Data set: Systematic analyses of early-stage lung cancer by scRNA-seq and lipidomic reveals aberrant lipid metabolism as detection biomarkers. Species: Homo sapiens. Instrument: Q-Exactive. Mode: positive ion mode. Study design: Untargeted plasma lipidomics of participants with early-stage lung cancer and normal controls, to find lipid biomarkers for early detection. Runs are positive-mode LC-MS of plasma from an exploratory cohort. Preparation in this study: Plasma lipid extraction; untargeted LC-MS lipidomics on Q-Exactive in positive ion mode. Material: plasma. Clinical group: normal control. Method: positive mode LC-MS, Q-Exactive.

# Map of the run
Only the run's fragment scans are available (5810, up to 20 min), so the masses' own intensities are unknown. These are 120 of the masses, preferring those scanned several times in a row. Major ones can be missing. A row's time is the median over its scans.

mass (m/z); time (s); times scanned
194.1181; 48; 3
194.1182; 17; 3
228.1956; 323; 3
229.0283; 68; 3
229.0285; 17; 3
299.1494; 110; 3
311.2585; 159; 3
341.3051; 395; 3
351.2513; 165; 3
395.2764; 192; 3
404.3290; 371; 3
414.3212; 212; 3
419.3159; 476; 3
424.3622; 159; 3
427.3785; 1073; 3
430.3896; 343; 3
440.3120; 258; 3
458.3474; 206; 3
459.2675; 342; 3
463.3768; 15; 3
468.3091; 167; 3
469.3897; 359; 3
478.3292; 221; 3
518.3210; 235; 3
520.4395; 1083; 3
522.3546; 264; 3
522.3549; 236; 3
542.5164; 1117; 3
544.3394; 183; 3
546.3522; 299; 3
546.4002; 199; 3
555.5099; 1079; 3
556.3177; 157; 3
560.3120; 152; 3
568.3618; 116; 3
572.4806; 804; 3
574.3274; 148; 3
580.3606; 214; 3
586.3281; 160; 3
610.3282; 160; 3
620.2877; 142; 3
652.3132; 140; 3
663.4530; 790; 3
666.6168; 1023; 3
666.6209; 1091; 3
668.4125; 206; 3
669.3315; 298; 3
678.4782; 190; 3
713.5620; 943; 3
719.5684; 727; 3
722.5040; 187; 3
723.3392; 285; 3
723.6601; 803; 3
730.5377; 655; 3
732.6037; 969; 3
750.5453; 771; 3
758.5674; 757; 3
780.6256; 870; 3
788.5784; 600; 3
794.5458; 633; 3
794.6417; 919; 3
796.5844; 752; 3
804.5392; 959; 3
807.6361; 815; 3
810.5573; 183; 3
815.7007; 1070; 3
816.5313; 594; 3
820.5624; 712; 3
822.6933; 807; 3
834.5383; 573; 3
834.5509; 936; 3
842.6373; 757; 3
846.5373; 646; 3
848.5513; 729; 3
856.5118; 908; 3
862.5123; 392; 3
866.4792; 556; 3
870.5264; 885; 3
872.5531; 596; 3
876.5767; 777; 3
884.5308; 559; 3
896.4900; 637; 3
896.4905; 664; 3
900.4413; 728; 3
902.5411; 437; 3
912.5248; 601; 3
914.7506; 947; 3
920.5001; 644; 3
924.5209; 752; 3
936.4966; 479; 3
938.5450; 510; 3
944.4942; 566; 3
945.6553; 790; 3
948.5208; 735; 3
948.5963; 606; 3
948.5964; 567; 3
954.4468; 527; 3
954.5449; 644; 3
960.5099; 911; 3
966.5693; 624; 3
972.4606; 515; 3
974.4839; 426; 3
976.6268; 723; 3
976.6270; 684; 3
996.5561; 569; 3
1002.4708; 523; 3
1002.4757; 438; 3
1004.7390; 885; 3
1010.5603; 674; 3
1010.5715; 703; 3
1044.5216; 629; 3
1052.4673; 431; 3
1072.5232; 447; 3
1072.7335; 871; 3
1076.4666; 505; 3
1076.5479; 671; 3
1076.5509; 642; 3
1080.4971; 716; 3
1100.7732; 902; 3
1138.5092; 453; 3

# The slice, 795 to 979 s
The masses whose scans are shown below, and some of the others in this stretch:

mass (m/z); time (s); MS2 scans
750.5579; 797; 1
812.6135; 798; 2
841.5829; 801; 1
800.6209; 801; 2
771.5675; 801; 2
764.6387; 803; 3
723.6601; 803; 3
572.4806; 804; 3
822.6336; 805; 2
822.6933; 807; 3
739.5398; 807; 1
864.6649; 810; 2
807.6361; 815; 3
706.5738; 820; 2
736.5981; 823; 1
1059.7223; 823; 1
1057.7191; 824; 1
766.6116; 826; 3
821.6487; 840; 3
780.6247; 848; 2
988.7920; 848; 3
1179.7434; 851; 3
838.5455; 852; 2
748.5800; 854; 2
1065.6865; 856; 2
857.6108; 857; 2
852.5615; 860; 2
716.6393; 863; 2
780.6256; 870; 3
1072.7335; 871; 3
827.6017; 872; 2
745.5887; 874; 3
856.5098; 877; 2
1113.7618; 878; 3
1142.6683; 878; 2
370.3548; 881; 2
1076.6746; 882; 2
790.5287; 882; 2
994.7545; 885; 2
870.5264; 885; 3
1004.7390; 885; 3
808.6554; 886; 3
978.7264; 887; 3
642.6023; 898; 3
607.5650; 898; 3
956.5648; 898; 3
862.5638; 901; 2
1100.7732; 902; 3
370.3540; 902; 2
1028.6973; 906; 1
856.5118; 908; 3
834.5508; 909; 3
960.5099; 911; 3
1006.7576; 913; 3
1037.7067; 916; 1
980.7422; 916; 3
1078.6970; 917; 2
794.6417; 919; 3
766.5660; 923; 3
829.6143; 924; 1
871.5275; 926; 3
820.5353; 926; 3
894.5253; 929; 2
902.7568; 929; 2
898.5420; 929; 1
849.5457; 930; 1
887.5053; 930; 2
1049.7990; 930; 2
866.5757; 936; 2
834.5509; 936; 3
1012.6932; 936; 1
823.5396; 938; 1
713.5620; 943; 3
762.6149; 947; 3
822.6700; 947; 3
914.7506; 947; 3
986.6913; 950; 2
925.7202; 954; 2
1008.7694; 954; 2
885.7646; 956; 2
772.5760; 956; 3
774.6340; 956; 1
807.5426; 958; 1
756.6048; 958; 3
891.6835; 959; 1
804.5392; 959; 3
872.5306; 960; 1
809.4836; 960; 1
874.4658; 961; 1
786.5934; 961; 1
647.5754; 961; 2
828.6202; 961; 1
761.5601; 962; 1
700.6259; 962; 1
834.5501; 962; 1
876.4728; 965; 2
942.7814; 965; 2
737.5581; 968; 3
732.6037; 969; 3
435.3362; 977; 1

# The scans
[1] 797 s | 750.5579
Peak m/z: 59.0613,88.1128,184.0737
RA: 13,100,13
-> By mass alone: 88.1128 C5H14N+, 59.0613 C2H7N2+. Formula: undetermined. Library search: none.

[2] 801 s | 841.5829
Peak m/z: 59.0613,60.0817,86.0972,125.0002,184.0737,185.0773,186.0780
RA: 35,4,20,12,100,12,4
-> By mass alone: 86.0972 C5H12N+, 59.0613 C2H7N2+. Formula: undetermined. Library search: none.

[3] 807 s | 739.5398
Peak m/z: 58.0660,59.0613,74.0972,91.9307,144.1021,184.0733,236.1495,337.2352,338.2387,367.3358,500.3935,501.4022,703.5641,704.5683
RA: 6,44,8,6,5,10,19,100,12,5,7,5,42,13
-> Losses from the precursor: HCl to 703.5641. By mass alone: 74.0972 C4H12N+, 59.0613 C2H7N2+, 58.0660 C3H8N+. Formula: undetermined. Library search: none.

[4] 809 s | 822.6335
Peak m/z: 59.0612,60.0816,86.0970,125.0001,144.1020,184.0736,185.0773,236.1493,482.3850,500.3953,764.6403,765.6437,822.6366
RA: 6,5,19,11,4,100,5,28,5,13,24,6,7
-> Level 3: PC O-40:5 | C48H88NO7P | [M+H]+. Sum composition; the individual chains are not resolved.
Fragment ions: 60.0816 = C3H10N+; 86.0970 = C5H12N+; 125.0001 = C2H6O4P+; 144.1020 = C7H14NO2+; 822.6366 = C48H89NO7P+ (precursor)

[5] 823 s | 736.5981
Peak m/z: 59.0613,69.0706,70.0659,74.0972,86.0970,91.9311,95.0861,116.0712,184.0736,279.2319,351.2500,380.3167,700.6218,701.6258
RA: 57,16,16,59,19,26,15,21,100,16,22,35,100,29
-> Losses from the precursor: HCl to 700.6218. By mass alone: 116.0712 C5H10NO2+, 95.0861 C7H11+, 86.0970 C5H12N+, 74.0972 C4H12N+, 70.0659 C4H8N+, 69.0706 C5H9+, 59.0613 C2H7N2+. Often a marker: 70.0659 (proline immonium); isomers are possible. Formula: undetermined. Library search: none.

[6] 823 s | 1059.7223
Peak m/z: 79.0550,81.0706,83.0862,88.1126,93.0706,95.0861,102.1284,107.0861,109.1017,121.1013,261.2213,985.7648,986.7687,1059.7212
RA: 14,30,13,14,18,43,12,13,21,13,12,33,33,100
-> By mass alone: 121.1013 C9H13+, 109.1017 C8H13+, 107.0861 C8H11+, 102.1284 C6H16N+, 95.0861 C7H11+, 93.0706 C7H9+, 88.1126 C5H14N+, 83.0862 C6H11+, 81.0706 C6H9+, 79.0550 C6H7+. Formula: undetermined. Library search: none.

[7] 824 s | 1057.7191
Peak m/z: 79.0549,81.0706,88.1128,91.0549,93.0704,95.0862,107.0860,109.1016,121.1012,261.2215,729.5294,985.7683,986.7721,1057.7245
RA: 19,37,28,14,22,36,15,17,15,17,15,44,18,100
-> By mass alone: 121.1012 C9H13+, 109.1016 C8H13+, 107.0860 C8H11+, 95.0862 C7H11+, 93.0704 C7H9+, 91.0549 C7H7+, 88.1128 C5H14N+, 81.0706 C6H9+, 79.0549 C6H7+. Often a marker: 91.0549 (benzyl or tropylium); isomers are possible. Formula: undetermined. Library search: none.

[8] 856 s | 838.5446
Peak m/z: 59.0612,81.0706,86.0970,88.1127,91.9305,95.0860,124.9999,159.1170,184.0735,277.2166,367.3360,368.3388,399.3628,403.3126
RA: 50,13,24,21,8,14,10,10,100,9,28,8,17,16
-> By mass alone: 159.1170 C12H15+, 95.0860 C7H11+, 88.1127 C5H14N+, 86.0970 C5H12N+, 81.0706 C6H9+, 59.0612 C2H7N2+. Formula: undetermined. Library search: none.

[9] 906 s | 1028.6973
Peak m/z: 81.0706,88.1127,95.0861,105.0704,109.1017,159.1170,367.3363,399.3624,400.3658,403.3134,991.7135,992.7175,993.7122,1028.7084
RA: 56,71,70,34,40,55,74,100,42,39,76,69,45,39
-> By mass alone: 159.1170 C12H15+, 109.1017 C8H13+, 105.0704 C8H9+, 95.0861 C7H11+, 88.1127 C5H14N+, 81.0706 C6H9+. Formula: undetermined. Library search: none.

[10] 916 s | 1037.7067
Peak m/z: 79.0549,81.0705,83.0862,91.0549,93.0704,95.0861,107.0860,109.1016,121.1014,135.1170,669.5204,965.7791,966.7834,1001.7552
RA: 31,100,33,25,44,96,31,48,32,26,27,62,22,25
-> Tentative composition C67H98KO6+.
Fragment ions: 79.0549 = C6H7+; 81.0705 = C6H9+; 83.0862 = C6H11+; 91.0549 = C7H7+; 93.0704 = C7H9+; 95.0861 = C7H11+; 107.0860 = C8H11+; 109.1016 = C8H13+; 121.1014 = C9H13+; 135.1170 = C10H15+; 669.5204 = C41H74KO4+

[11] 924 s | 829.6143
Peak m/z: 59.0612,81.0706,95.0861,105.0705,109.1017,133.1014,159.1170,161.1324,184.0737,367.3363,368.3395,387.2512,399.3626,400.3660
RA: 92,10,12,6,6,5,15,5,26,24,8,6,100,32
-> By mass alone: 159.1170 C12H15+, 133.1014 C10H13+, 109.1017 C8H13+, 105.0705 C8H9+, 95.0861 C7H11+, 81.0706 C6H9+, 59.0612 C2H7N2+. Formula: undetermined. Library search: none.

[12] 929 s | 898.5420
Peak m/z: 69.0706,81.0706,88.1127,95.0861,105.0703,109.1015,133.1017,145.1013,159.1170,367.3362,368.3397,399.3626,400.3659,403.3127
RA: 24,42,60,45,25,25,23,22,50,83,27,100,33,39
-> By mass alone: 159.1170 C12H15+, 145.1013 C11H13+, 133.1017 C10H13+, 109.1015 C8H13+, 105.0703 C8H9+, 95.0861 C7H11+, 88.1127 C5H14N+, 81.0706 C6H9+, 69.0706 C5H9+. Formula: undetermined. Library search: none.

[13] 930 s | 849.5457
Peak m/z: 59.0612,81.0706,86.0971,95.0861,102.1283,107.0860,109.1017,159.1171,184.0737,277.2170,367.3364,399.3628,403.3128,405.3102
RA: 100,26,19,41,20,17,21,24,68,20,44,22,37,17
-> By mass alone: 159.1171 C12H15+, 109.1017 C8H13+, 107.0860 C8H11+, 102.1283 C6H16N+, 95.0861 C7H11+, 86.0971 C5H12N+, 81.0706 C6H9+, 59.0612 C2H7N2+. Formula: undetermined. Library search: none.

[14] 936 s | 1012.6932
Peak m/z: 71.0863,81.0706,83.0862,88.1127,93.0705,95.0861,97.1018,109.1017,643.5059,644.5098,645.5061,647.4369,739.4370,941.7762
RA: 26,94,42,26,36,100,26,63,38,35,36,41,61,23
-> By mass alone: 109.1017 C8H13+, 97.1018 C7H13+, 95.0861 C7H11+, 93.0705 C7H9+, 88.1127 C5H14N+, 83.0862 C6H11+, 81.0706 C6H9+, 71.0863 C5H11+. Formula: undetermined. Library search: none.

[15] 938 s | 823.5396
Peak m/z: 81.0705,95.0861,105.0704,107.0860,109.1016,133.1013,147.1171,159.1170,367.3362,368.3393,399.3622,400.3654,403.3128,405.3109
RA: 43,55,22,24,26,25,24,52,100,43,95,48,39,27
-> By mass alone: 159.1170 C12H15+, 147.1171 C11H15+, 133.1013 C10H13+, 109.1016 C8H13+, 107.0860 C8H11+, 105.0704 C8H9+, 95.0861 C7H11+, 81.0705 C6H9+. Formula: undetermined. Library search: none.

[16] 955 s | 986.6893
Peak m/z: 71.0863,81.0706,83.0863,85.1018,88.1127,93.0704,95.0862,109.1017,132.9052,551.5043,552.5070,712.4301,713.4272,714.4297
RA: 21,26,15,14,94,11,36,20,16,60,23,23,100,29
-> By mass alone: 109.1017 C8H13+, 95.0862 C7H11+, 93.0704 C7H9+, 88.1127 C5H14N+, 85.1018 C6H13+, 83.0863 C6H11+, 81.0706 C6H9+, 71.0863 C5H11+. Formula: undetermined. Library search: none.

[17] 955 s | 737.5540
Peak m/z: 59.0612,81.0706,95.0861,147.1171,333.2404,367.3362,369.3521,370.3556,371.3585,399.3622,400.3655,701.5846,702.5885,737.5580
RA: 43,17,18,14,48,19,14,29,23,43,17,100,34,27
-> Losses from the precursor: HCl to 701.5846. By mass alone: 147.1171 C11H15+, 95.0861 C7H11+, 81.0706 C6H9+, 59.0612 C2H7N2+. Formula: undetermined. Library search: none.

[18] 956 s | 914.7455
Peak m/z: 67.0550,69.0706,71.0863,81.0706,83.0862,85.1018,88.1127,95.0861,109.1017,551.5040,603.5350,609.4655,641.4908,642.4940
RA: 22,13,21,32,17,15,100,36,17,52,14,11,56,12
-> Tentative composition C54H101NNaO8+. Another ion of the same compound would help confirm this. Estimated probability 0.81.
Fragment ions: 67.0550 = C5H7+; 69.0706 = C5H9+; 71.0863 = C5H11+; 81.0706 = C6H9+; 83.0862 = C6H11+; 85.1018 = C6H13+; 88.1127 = C5H14N+; 95.0861 = C7H11+; 109.1017 = C8H13+; 609.4655 = C35H63NO7+•

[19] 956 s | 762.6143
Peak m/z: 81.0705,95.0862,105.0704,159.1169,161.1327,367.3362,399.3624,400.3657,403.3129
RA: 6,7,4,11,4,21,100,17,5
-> By mass alone: 159.1169 C12H15+, 95.0862 C7H11+, 81.0705 C6H9+. Formula: undetermined. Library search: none.

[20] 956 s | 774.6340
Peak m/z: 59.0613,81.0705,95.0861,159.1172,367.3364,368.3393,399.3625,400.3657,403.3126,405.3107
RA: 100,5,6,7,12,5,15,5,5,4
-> By mass alone: 159.1172 C12H15+, 95.0861 C7H11+, 59.0613 C2H7N2+. Formula: undetermined. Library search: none.

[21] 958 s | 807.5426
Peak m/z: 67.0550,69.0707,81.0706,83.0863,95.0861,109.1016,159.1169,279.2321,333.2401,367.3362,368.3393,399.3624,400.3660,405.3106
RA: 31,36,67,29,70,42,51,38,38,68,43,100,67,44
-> By mass alone: 109.1016 C8H13+, 95.0861 C7H11+, 83.0863 C6H11+, 81.0706 C6H9+, 69.0707 C5H9+, 67.0550 C5H7+. Formula: undetermined. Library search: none.

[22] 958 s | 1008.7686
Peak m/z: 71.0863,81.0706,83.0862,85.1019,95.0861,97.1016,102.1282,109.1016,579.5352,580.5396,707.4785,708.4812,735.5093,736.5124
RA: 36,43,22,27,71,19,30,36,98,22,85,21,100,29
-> By mass alone: 109.1016 C8H13+, 102.1282 C6H16N+, 97.1016 C7H13+, 95.0861 C7H11+, 85.1019 C6H13+, 83.0862 C6H11+, 81.0706 C6H9+, 71.0863 C5H11+. Formula: undetermined. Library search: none.

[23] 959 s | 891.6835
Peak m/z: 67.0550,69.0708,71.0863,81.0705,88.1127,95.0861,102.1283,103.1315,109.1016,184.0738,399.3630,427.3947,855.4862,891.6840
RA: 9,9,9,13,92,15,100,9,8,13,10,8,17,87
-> By mass alone: 109.1016 C8H13+, 102.1283 C6H16N+, 95.0861 C7H11+, 88.1127 C5H14N+, 81.0705 C6H9+, 71.0863 C5H11+, 69.0708 C5H9+, 67.0550 C5H7+. Formula: undetermined. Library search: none.

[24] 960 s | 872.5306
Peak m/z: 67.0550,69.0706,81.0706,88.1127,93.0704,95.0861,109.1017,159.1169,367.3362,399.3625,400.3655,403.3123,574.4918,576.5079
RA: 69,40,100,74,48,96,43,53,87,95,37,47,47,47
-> By mass alone: 109.1017 C8H13+, 95.0861 C7H11+, 93.0704 C7H9+, 88.1127 C5H14N+, 81.0706 C6H9+, 69.0706 C5H9+, 67.0550 C5H7+. Formula: undetermined. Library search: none.

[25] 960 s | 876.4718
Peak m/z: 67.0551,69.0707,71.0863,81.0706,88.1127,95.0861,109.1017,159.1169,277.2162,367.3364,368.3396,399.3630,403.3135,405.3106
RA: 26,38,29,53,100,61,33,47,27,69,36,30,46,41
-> By mass alone: 159.1169 C12H15+, 109.1017 C8H13+, 95.0861 C7H11+, 88.1127 C5H14N+, 81.0706 C6H9+, 71.0863 C5H11+, 69.0707 C5H9+, 67.0551 C5H7+. Formula: undetermined. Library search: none.

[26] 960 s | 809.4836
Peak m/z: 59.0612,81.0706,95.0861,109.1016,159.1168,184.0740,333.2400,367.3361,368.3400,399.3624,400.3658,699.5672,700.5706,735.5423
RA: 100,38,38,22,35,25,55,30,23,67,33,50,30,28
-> By mass alone: 109.1016 C8H13+, 95.0861 C7H11+, 81.0706 C6H9+, 59.0612 C2H7N2+. Formula: undetermined. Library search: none.

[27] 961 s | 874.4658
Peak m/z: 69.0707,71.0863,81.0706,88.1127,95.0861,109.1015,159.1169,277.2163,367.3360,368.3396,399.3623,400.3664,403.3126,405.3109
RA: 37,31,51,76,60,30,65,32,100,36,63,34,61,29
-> By mass alone: 109.1015 C8H13+, 95.0861 C7H11+, 88.1127 C5H14N+, 81.0706 C6H9+, 71.0863 C5H11+, 69.0707 C5H9+. Formula: undetermined. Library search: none.

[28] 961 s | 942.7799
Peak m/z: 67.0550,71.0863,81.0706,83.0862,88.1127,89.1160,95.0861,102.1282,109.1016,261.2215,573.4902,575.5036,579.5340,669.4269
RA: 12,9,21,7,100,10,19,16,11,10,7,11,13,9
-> By mass alone: 109.1016 C8H13+, 102.1282 C6H16N+, 95.0861 C7H11+, 88.1127 C5H14N+, 83.0862 C6H11+, 81.0706 C6H9+, 71.0863 C5H11+, 67.0550 C5H7+. Formula: undetermined. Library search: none.

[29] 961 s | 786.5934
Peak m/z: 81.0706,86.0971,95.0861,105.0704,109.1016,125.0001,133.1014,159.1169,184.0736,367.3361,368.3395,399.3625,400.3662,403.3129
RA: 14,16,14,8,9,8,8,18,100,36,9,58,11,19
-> By mass alone: 133.1014 C10H13+, 109.1016 C8H13+, 105.0704 C8H9+, 95.0861 C7H11+, 86.0971 C5H12N+, 81.0706 C6H9+. Formula: undetermined. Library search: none.

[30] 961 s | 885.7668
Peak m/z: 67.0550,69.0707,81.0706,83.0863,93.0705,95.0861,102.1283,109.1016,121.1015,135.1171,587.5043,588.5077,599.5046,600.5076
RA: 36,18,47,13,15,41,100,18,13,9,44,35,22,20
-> Tentative composition C55H101N2O6+. Another ion of the same compound would help confirm this. Estimated probability 0.60.
Fragment ions: 67.0550 = C5H7+; 69.0707 = C5H9+; 81.0706 = C6H9+; 83.0863 = C6H11+; 93.0705 = C7H9+; 95.0861 = C7H11+; 102.1283 = C6H16N+; 109.1016 = C8H13+; 121.1015 = C9H13+; 135.1171 = C10H15+

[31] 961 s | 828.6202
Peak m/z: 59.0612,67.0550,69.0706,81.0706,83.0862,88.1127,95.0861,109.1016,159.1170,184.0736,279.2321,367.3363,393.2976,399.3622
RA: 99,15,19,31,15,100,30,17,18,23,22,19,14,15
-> By mass alone: 159.1170 C12H15+, 109.1016 C8H13+, 95.0861 C7H11+, 88.1127 C5H14N+, 83.0862 C6H11+, 81.0706 C6H9+, 69.0706 C5H9+, 67.0550 C5H7+, 59.0612 C2H7N2+. Formula: undetermined. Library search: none.

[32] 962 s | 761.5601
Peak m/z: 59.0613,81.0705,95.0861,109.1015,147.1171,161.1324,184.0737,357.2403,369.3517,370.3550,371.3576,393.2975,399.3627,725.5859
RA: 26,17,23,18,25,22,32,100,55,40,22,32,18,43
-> Tentative composition C44H78N2O6P+. Estimated probability 0.53.
Fragment ions: 59.0613 = C2H7N2+; 81.0705 = C6H9+; 95.0861 = C7H11+; 109.1015 = C8H13+; 147.1171 = C11H15+; 161.1324 = C12H17+

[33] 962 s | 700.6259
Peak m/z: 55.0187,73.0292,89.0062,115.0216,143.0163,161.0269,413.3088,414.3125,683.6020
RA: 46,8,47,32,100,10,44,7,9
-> Tentative composition C42H86NO4S+. Estimated probability 0.58.
Fragment ions: 55.0187 = C3H3O+; 73.0292 = C3H5O2+; 89.0062 = C3H5OS+; 115.0216 = C5H7OS+; 143.0163 = C6H7O2S+; 161.0269 = C6H9O3S+; 683.6020 = C42H83O4S+
Chance of each structure for C42H82O4S [M+NH4]+: CC(C)CCCCCCCCCCCCCCCOC(=O)CCSCCC(=O)OCCCCCCCCCCCCCCCC(C)C (0.20); octadecyl 3-(3-octadecoxy-3-oxopropyl)sulfanylpropanoate, CCCCCCCCCCCCCCCCCCOC(=O)CCSCCC(=O)OCCCCCCCCCCCCCCCCCC (0.11); CCCCCCCCC(CCCCCCCC)COC(=O)CCSCCC(=O)OCC(CCCCCCCC)CCCCCCCC (0.07); not listed (0.62)

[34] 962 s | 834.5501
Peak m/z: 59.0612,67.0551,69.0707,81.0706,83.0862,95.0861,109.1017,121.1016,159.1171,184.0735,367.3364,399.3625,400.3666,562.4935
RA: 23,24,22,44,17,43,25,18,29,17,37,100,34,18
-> By mass alone: 159.1171 C12H15+, 121.1016 C9H13+, 109.1017 C8H13+, 95.0861 C7H11+, 83.0862 C6H11+, 81.0706 C6H9+, 69.0707 C5H9+, 67.0551 C5H7+, 59.0612 C2H7N2+. Formula: undetermined. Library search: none.

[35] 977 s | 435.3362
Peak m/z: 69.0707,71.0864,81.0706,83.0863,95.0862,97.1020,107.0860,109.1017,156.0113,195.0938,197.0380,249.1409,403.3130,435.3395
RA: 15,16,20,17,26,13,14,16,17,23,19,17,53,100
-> Losses from the precursor: CH4O to 403.3130. By mass alone: 109.1017 C8H13+, 107.0860 C8H11+, 97.1020 C7H13+, 95.0862 C7H11+, 83.0863 C6H11+, 81.0706 C6H9+, 71.0864 C5H11+, 69.0707 C5H9+. Formula: undetermined. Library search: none.

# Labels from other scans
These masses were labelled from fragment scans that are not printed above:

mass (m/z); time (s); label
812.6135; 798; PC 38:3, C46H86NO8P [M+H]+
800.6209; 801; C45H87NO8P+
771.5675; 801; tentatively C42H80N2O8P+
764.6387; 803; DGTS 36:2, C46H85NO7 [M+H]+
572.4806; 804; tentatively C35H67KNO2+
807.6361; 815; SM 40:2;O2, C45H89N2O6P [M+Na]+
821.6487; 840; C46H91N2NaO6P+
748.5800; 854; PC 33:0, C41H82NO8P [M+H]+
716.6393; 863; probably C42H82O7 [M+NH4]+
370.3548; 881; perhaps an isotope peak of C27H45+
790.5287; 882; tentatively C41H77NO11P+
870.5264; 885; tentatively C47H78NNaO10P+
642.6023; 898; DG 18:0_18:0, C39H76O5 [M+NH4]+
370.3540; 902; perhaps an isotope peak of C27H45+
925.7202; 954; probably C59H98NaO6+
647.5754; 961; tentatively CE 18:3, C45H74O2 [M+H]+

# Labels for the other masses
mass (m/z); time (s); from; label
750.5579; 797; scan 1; unknown
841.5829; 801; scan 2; unknown
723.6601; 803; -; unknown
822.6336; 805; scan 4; PC O-40:5, C48H88NO7P [M+H]+
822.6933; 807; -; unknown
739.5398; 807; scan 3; unknown
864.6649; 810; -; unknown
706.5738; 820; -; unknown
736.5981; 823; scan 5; unknown
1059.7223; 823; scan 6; unknown
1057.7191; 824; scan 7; unknown
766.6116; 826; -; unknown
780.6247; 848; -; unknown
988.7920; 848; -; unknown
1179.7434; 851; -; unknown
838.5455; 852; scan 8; unknown
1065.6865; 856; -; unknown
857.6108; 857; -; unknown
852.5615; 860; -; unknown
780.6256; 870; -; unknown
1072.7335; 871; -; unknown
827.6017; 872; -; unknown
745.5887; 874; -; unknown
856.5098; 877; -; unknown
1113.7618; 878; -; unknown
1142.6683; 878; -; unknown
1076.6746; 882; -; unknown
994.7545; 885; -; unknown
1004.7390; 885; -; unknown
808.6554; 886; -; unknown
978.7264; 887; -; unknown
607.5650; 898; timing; probably [M+H-H2O]+ of the molecule that gives 642.6023 (DG 18:0_18:0)
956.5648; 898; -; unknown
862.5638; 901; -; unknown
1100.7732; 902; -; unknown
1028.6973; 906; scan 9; unknown
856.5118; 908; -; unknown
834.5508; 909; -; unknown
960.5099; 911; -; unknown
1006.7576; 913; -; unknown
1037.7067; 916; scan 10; tentatively C67H98KO6+
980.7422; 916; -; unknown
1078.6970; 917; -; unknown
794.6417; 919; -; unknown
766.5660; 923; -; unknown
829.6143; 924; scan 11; unknown
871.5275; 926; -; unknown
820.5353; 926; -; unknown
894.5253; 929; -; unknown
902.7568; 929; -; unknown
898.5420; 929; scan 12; unknown
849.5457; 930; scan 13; unknown
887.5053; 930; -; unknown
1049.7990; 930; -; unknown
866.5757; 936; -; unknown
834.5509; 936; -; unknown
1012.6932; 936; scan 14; unknown
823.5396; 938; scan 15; unknown
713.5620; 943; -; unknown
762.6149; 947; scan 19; unknown
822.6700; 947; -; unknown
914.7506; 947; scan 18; tentatively C54H101NNaO8+
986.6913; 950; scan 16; unknown
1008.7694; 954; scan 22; unknown
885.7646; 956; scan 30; tentatively C55H101N2O6+
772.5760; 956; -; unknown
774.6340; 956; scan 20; unknown
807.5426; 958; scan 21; unknown
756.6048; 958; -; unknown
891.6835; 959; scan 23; unknown
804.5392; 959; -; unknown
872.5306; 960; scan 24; unknown
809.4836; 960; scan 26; unknown
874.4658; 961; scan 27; unknown
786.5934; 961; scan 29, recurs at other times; unknown (perhaps background, or a peak's tail)
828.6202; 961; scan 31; unknown
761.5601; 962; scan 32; tentatively C44H78N2O6P+
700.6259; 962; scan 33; tentatively C42H86NO4S+
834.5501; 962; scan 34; unknown
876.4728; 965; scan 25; unknown
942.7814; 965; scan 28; unknown
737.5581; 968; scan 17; unknown
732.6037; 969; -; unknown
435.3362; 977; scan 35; unknown

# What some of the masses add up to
- At 898 s, 2 masses probably come from one molecule, DG 18:0_18:0 (C39H76O5): 642.6023 [M+NH4]+ and 607.5650 [M+H-H2O]+.